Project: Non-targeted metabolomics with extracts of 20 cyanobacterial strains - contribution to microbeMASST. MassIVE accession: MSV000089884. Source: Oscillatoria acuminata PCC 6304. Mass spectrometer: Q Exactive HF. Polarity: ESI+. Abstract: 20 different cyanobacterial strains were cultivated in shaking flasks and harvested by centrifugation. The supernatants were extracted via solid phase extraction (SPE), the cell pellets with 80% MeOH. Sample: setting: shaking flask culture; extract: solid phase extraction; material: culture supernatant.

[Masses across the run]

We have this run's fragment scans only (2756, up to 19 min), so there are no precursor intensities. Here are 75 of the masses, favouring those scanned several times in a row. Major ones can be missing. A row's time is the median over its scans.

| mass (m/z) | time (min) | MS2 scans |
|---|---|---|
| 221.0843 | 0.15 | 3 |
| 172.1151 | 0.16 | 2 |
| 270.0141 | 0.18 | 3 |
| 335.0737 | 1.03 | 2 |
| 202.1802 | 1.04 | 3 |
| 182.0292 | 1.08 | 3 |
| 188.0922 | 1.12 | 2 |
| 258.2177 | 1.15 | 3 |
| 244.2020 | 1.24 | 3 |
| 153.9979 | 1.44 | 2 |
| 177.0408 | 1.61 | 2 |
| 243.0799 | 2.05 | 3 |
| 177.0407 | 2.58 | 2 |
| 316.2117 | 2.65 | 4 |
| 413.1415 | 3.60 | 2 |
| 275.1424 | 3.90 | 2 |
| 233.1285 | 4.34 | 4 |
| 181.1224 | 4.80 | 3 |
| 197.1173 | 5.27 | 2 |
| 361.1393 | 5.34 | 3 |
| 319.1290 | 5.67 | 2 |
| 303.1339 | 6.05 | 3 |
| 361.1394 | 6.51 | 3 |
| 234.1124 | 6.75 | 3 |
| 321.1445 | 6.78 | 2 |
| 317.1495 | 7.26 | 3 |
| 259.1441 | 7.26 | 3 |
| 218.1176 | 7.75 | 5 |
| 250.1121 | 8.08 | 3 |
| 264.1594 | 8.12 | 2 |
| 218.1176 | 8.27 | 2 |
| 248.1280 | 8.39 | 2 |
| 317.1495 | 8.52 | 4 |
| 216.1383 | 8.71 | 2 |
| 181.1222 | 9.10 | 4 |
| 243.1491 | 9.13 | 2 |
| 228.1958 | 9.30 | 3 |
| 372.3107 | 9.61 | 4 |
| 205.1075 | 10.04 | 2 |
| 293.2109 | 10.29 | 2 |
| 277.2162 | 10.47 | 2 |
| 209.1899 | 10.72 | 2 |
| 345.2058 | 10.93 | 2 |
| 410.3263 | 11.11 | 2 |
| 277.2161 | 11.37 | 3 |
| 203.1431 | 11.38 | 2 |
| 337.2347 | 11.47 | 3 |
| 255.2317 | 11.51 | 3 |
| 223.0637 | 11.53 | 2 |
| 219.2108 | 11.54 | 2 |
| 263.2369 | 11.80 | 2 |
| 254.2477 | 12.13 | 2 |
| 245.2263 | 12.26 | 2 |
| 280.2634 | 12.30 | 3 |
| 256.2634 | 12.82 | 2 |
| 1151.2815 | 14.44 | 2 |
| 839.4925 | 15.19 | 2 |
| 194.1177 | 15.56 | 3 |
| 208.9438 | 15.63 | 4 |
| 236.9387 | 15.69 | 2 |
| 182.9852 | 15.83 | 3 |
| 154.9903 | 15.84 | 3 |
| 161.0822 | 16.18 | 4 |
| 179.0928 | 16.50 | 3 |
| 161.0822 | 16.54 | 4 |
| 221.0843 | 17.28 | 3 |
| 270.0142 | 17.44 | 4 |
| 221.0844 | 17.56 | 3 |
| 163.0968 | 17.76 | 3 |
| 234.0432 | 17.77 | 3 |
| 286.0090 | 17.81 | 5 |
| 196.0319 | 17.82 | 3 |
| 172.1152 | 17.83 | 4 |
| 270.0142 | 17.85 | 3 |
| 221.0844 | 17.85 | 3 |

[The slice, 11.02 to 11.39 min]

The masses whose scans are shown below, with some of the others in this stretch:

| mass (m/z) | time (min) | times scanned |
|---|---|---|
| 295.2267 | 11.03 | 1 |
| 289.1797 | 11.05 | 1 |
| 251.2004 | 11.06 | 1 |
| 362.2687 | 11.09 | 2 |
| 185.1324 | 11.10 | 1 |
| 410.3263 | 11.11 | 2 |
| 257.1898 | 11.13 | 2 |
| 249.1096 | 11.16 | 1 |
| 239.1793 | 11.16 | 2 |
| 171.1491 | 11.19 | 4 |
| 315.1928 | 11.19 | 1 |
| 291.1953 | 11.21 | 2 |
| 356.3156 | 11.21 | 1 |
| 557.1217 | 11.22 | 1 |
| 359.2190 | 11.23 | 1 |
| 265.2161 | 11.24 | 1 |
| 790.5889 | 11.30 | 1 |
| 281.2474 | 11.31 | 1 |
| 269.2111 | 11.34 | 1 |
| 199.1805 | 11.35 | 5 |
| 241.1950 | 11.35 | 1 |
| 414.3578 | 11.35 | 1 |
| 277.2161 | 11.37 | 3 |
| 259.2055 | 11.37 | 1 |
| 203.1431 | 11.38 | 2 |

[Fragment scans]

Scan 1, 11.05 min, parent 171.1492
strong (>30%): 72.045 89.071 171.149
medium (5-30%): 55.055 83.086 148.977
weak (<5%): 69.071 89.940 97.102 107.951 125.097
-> Ion C9H19N2O+, likely [M+H]+ of C9H18N2O; structure open. (p = 0.90).
Fragment ions: 55.055 C4H7+; 72.045 C3H6NO+ loss of C6H13N; 83.086 C6H11+ loss of C3H8N2O; 89.071 C3H9N2O+ loss of C6H10; 171.149 precursor
Structure candidates for C9H18N2O [M+H]+, most likely first: 3-Cyclohexyl-1,1-dimethylurea, CN(C)C(=O)NC1CCCCC1 (28%); none of these (72%)

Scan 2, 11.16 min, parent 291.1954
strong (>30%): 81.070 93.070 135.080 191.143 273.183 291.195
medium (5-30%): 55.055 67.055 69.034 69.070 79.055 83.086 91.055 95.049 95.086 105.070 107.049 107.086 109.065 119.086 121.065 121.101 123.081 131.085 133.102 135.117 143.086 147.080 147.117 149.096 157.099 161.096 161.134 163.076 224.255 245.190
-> The ion is C18H27O3+. (p = 1.00).
Fragment ions: 55.055 C4H7+; 67.055 C5H7+; 69.034 C4H5O+; 69.070 C5H9+; 79.055 C6H7+; 81.070 C6H9+; 83.086 C6H11+; 91.055 C7H7+; 93.070 C7H9+; 95.049 C6H7O+; 95.086 C7H11+; 105.070 C8H9+; 107.049 C7H7O+; 107.086 C8H11+; 109.065 C7H9O+; 119.086 C9H11+; 121.065 C8H9O+; 121.101 C9H13+; 123.081 C8H11O+; 131.085 C10H11+; 133.102 C10H13+; 135.080 C9H11O+; 135.117 C10H15+; 143.086 C11H11+; 147.080 C10H11O+; 147.117 C11H15+; 149.096 C10H13O+; 161.096 C11H13O+; 161.134 C12H17+; 163.076 C10H11O2+; 191.143 C13H19O+; 245.190 C17H25O+ loss of CH2O2; 291.195 precursor

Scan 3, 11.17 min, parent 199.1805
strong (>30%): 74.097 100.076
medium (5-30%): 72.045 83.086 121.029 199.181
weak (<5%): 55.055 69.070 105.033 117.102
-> Ion C11H23N2O+, likely [M+H]+ of C11H22N2O; structure open. (p = 0.95). Class: Organic carbonic acids and derivatives.
Fragment ions: 72.045 C3H6NO+; 74.097 C4H12N+; 83.086 C6H11+; 100.076 C5H10NO+ loss of C6H13N; 199.181 precursor
Structure candidates for C11H22N2O [M+H]+, most likely first: 3-cyclohexyl-1,1-diethylurea, CCN(CC)C(=O)NC1CCCCC1 (20%); none of these (80%)

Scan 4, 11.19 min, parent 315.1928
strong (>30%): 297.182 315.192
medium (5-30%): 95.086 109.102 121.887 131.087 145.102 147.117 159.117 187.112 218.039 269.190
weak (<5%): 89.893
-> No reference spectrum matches. No formula scored well. Precursor loses H2O to 297.182. Small ions: 159.117 C12H15+, 147.117 C11H15+, 145.102 C11H13+, 109.102 C8H13+, 95.086 C7H11+.

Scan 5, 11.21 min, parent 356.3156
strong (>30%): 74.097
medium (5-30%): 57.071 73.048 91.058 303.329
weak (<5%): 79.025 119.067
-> The ion is C21H42NO3+. (p = 0.99).
Fragment ions: 57.071 C4H9+; 74.097 C4H12N+

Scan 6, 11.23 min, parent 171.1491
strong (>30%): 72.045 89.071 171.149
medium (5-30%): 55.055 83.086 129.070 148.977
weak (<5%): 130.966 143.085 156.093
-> Ion C9H19N2O+, likely [M+H]+ of C9H18N2O; structure open. (p = 0.90).
Fragment ions: 55.055 C4H7+; 72.045 C3H6NO+ loss of C6H13N; 83.086 C6H11+ loss of C3H8N2O; 89.071 C3H9N2O+ loss of C6H10; 171.149 precursor
Structure candidates for C9H18N2O [M+H]+, most likely first: 3-Cyclohexyl-1,1-dimethylurea, CN(C)C(=O)NC1CCCCC1 (28%); none of these (72%)

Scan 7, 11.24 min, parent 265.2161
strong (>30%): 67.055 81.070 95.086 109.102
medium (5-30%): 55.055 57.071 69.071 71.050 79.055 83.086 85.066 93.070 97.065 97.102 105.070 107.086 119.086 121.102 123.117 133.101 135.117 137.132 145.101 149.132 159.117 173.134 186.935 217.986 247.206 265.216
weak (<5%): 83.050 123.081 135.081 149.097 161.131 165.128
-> The ion is C17H29O2+. (p = 1.00). Class: Fatty Acyls.
Fragment ions: 55.055 C4H7+; 57.071 C4H9+; 67.055 C5H7+; 69.071 C5H9+; 71.050 C4H7O+; 79.055 C6H7+; 81.070 C6H9+; 83.050 C5H7O+; 83.086 C6H11+; 85.066 C5H9O+; 93.070 C7H9+; 95.086 C7H11+; 97.065 C6H9O+; 97.102 C7H13+; 105.070 C8H9+; 107.086 C8H11+; 109.102 C8H13+; 119.086 C9H11+; 121.102 C9H13+; 123.081 C8H11O+; 123.117 C9H15+; 133.101 C10H13+; 135.117 C10H15+; 137.132 C10H17+; 145.101 C11H13+; 149.132 C11H17+; 247.206 C17H27O+ loss of H2O; 265.216 precursor

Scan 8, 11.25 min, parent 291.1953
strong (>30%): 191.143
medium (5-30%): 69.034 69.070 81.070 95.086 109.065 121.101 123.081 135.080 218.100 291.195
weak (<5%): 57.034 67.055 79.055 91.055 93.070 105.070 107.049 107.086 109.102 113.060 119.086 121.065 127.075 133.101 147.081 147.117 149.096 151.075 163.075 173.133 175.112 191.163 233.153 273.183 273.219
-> The ion is C18H27O3+. (p = 1.00).
Fragment ions: 69.034 C4H5O+; 69.070 C5H9+; 81.070 C6H9+; 93.070 C7H9+; 95.086 C7H11+; 107.086 C8H11+; 109.065 C7H9O+; 109.102 C8H13+; 113.060 C6H9O2+; 121.101 C9H13+; 123.081 C8H11O+; 135.080 C9H11O+; 191.143 C13H19O+; 291.195 precursor

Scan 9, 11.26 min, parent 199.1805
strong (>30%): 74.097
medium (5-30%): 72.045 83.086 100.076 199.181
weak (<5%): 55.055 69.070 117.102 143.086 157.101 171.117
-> Ion C11H23N2O+, likely [M+H]+ of C11H22N2O; structure open. (p = 0.95). Class: Organic carbonic acids and derivatives.
Fragment ions: 69.070 C5H9+; 72.045 C3H6NO+; 74.097 C4H12N+; 83.086 C6H11+; 100.076 C5H10NO+ loss of C6H13N; 199.181 precursor
Structure candidates for C11H22N2O [M+H]+, most likely first: 3-cyclohexyl-1,1-diethylurea, CCN(CC)C(=O)NC1CCCCC1 (20%); none of these (80%)

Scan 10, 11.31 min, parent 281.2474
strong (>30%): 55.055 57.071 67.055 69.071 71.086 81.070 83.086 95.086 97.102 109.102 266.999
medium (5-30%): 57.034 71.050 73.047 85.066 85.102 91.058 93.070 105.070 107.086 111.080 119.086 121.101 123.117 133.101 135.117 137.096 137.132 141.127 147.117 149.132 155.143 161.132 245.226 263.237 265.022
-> The ion is C18H33O2+. (p = 1.00). Class: Fatty Acyls.
Fragment ions: 55.055 C4H7+; 57.034 C3H5O+; 57.071 C4H9+; 67.055 C5H7+; 69.071 C5H9+; 71.050 C4H7O+; 71.086 C5H11+; 81.070 C6H9+; 83.086 C6H11+; 85.066 C5H9O+; 85.102 C6H13+; 93.070 C7H9+; 95.086 C7H11+; 97.102 C7H13+; 105.070 C8H9+; 107.086 C8H11+; 109.102 C8H13+; 111.080 C7H11O+; 119.086 C9H11+; 121.101 C9H13+; 123.117 C9H15+; 133.101 C10H13+; 135.117 C10H15+; 137.096 C9H13O+; 137.132 C10H17+; 141.127 C9H17O+; 147.117 C11H15+; 155.143 C10H19O+; 263.237 C18H31O+ loss of H2O

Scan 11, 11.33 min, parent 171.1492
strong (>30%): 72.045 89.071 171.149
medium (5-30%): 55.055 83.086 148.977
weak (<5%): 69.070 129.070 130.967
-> Ion C9H19N2O+, likely [M+H]+ of C9H18N2O; structure open. (p = 0.90).
Fragment ions: 55.055 C4H7+; 69.070 C5H9+; 72.045 C3H6NO+ loss of C6H13N; 83.086 C6H11+ loss of C3H8N2O; 89.071 C3H9N2O+ loss of C6H10; 171.149 precursor
Structure candidates for C9H18N2O [M+H]+, most likely first: 3-Cyclohexyl-1,1-dimethylurea, CN(C)C(=O)NC1CCCCC1 (28%); none of these (72%)

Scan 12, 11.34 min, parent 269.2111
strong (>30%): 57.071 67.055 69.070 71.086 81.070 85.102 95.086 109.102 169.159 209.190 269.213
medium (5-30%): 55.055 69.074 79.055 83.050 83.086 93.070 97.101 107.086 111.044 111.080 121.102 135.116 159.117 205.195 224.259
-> The ion is C16H29O3+. (p = 1.00).
Fragment ions: 55.055 C4H7+; 57.071 C4H9+; 67.055 C5H7+; 69.070 C5H9+; 71.086 C5H11+; 79.055 C6H7+; 81.070 C6H9+; 83.050 C5H7O+; 83.086 C6H11+; 85.102 C6H13+; 93.070 C7H9+; 95.086 C7H11+; 97.101 C7H13+; 107.086 C8H11+; 109.102 C8H13+; 111.044 C6H7O2+; 111.080 C7H11O+; 121.102 C9H13+; 135.116 C10H15+; 169.159 C11H21O+; 209.190 C14H25O+ loss of C2H4O2; 269.213 precursor

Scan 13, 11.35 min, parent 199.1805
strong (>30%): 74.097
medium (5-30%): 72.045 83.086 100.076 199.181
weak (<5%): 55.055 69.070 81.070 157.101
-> Ion C11H23N2O+, likely [M+H]+ of C11H22N2O; structure open. (p = 0.96). Class: Organic carbonic acids and derivatives.
Fragment ions: 72.045 C3H6NO+; 74.097 C4H12N+; 83.086 C6H11+; 100.076 C5H10NO+ loss of C6H13N; 199.181 precursor
Structure candidates for C11H22N2O [M+H]+, most likely first: 3-cyclohexyl-1,1-diethylurea, CCN(CC)C(=O)NC1CCCCC1 (20%); none of these (80%)

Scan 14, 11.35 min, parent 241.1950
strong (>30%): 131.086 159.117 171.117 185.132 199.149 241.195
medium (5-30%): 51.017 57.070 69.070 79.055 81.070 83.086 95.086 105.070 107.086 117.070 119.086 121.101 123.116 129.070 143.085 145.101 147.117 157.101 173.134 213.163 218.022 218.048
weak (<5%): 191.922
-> The ion is C18H25+. (p = 0.99).
Fragment ions: 57.070 C4H9+; 69.070 C5H9+; 79.055 C6H7+; 81.070 C6H9+; 83.086 C6H11+; 95.086 C7H11+; 105.070 C8H9+; 107.086 C8H11+; 117.070 C9H9+; 119.086 C9H11+; 121.101 C9H13+; 123.116 C9H15+; 129.070 C10H9+; 131.086 C10H11+; 143.085 C11H11+ loss of C7H14; 145.101 C11H13+ loss of C7H12; 147.117 C11H15+ loss of C7H10; 157.101 C12H13+ loss of C6H12; 159.117 C12H15+ loss of C6H10; 171.117 C13H15+ loss of C5H10; 173.134 C13H17+ loss of C5H8; 185.132 C14H17+ loss of C4H8; 199.149 C15H19+ loss of C3H6; 213.163 C16H21+ loss of C2H4; 241.195 precursor

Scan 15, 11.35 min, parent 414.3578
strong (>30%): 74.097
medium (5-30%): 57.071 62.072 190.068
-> The ion is C24H48NO4+. (p = 0.96).
Fragment ions: 57.071 C4H9+; 74.097 C4H12N+

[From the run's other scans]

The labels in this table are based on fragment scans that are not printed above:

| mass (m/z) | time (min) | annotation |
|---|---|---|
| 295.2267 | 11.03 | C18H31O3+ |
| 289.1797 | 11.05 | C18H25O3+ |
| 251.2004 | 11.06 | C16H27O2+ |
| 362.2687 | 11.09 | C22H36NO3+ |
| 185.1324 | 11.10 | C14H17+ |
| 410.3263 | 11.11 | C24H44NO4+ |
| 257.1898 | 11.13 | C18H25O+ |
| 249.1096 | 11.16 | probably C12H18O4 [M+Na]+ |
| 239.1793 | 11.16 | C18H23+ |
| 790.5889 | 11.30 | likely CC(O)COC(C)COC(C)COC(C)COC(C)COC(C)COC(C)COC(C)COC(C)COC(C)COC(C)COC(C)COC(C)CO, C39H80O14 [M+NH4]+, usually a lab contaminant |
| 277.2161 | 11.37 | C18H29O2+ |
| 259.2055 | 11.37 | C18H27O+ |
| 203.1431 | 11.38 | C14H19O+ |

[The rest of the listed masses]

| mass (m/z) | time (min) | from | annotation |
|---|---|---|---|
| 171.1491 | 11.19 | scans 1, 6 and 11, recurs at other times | probably C9H18N2O [M+H]+ (perhaps background, or a peak's tail) |
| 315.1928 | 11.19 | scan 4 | unknown |
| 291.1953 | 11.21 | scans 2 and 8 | C18H27O3+ |
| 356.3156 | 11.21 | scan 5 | C21H42NO3+ |
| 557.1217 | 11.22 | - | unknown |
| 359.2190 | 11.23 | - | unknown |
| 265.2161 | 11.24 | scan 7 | C17H29O2+ |
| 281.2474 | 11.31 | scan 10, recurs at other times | C18H33O2+ (perhaps background, or a peak's tail) |
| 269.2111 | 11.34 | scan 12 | C16H29O3+ |
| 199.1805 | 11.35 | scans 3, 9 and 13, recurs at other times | probably C11H22N2O [M+H]+ (perhaps background, or a peak's tail) |
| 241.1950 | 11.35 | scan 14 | C18H25+ |
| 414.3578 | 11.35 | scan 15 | C24H48NO4+ |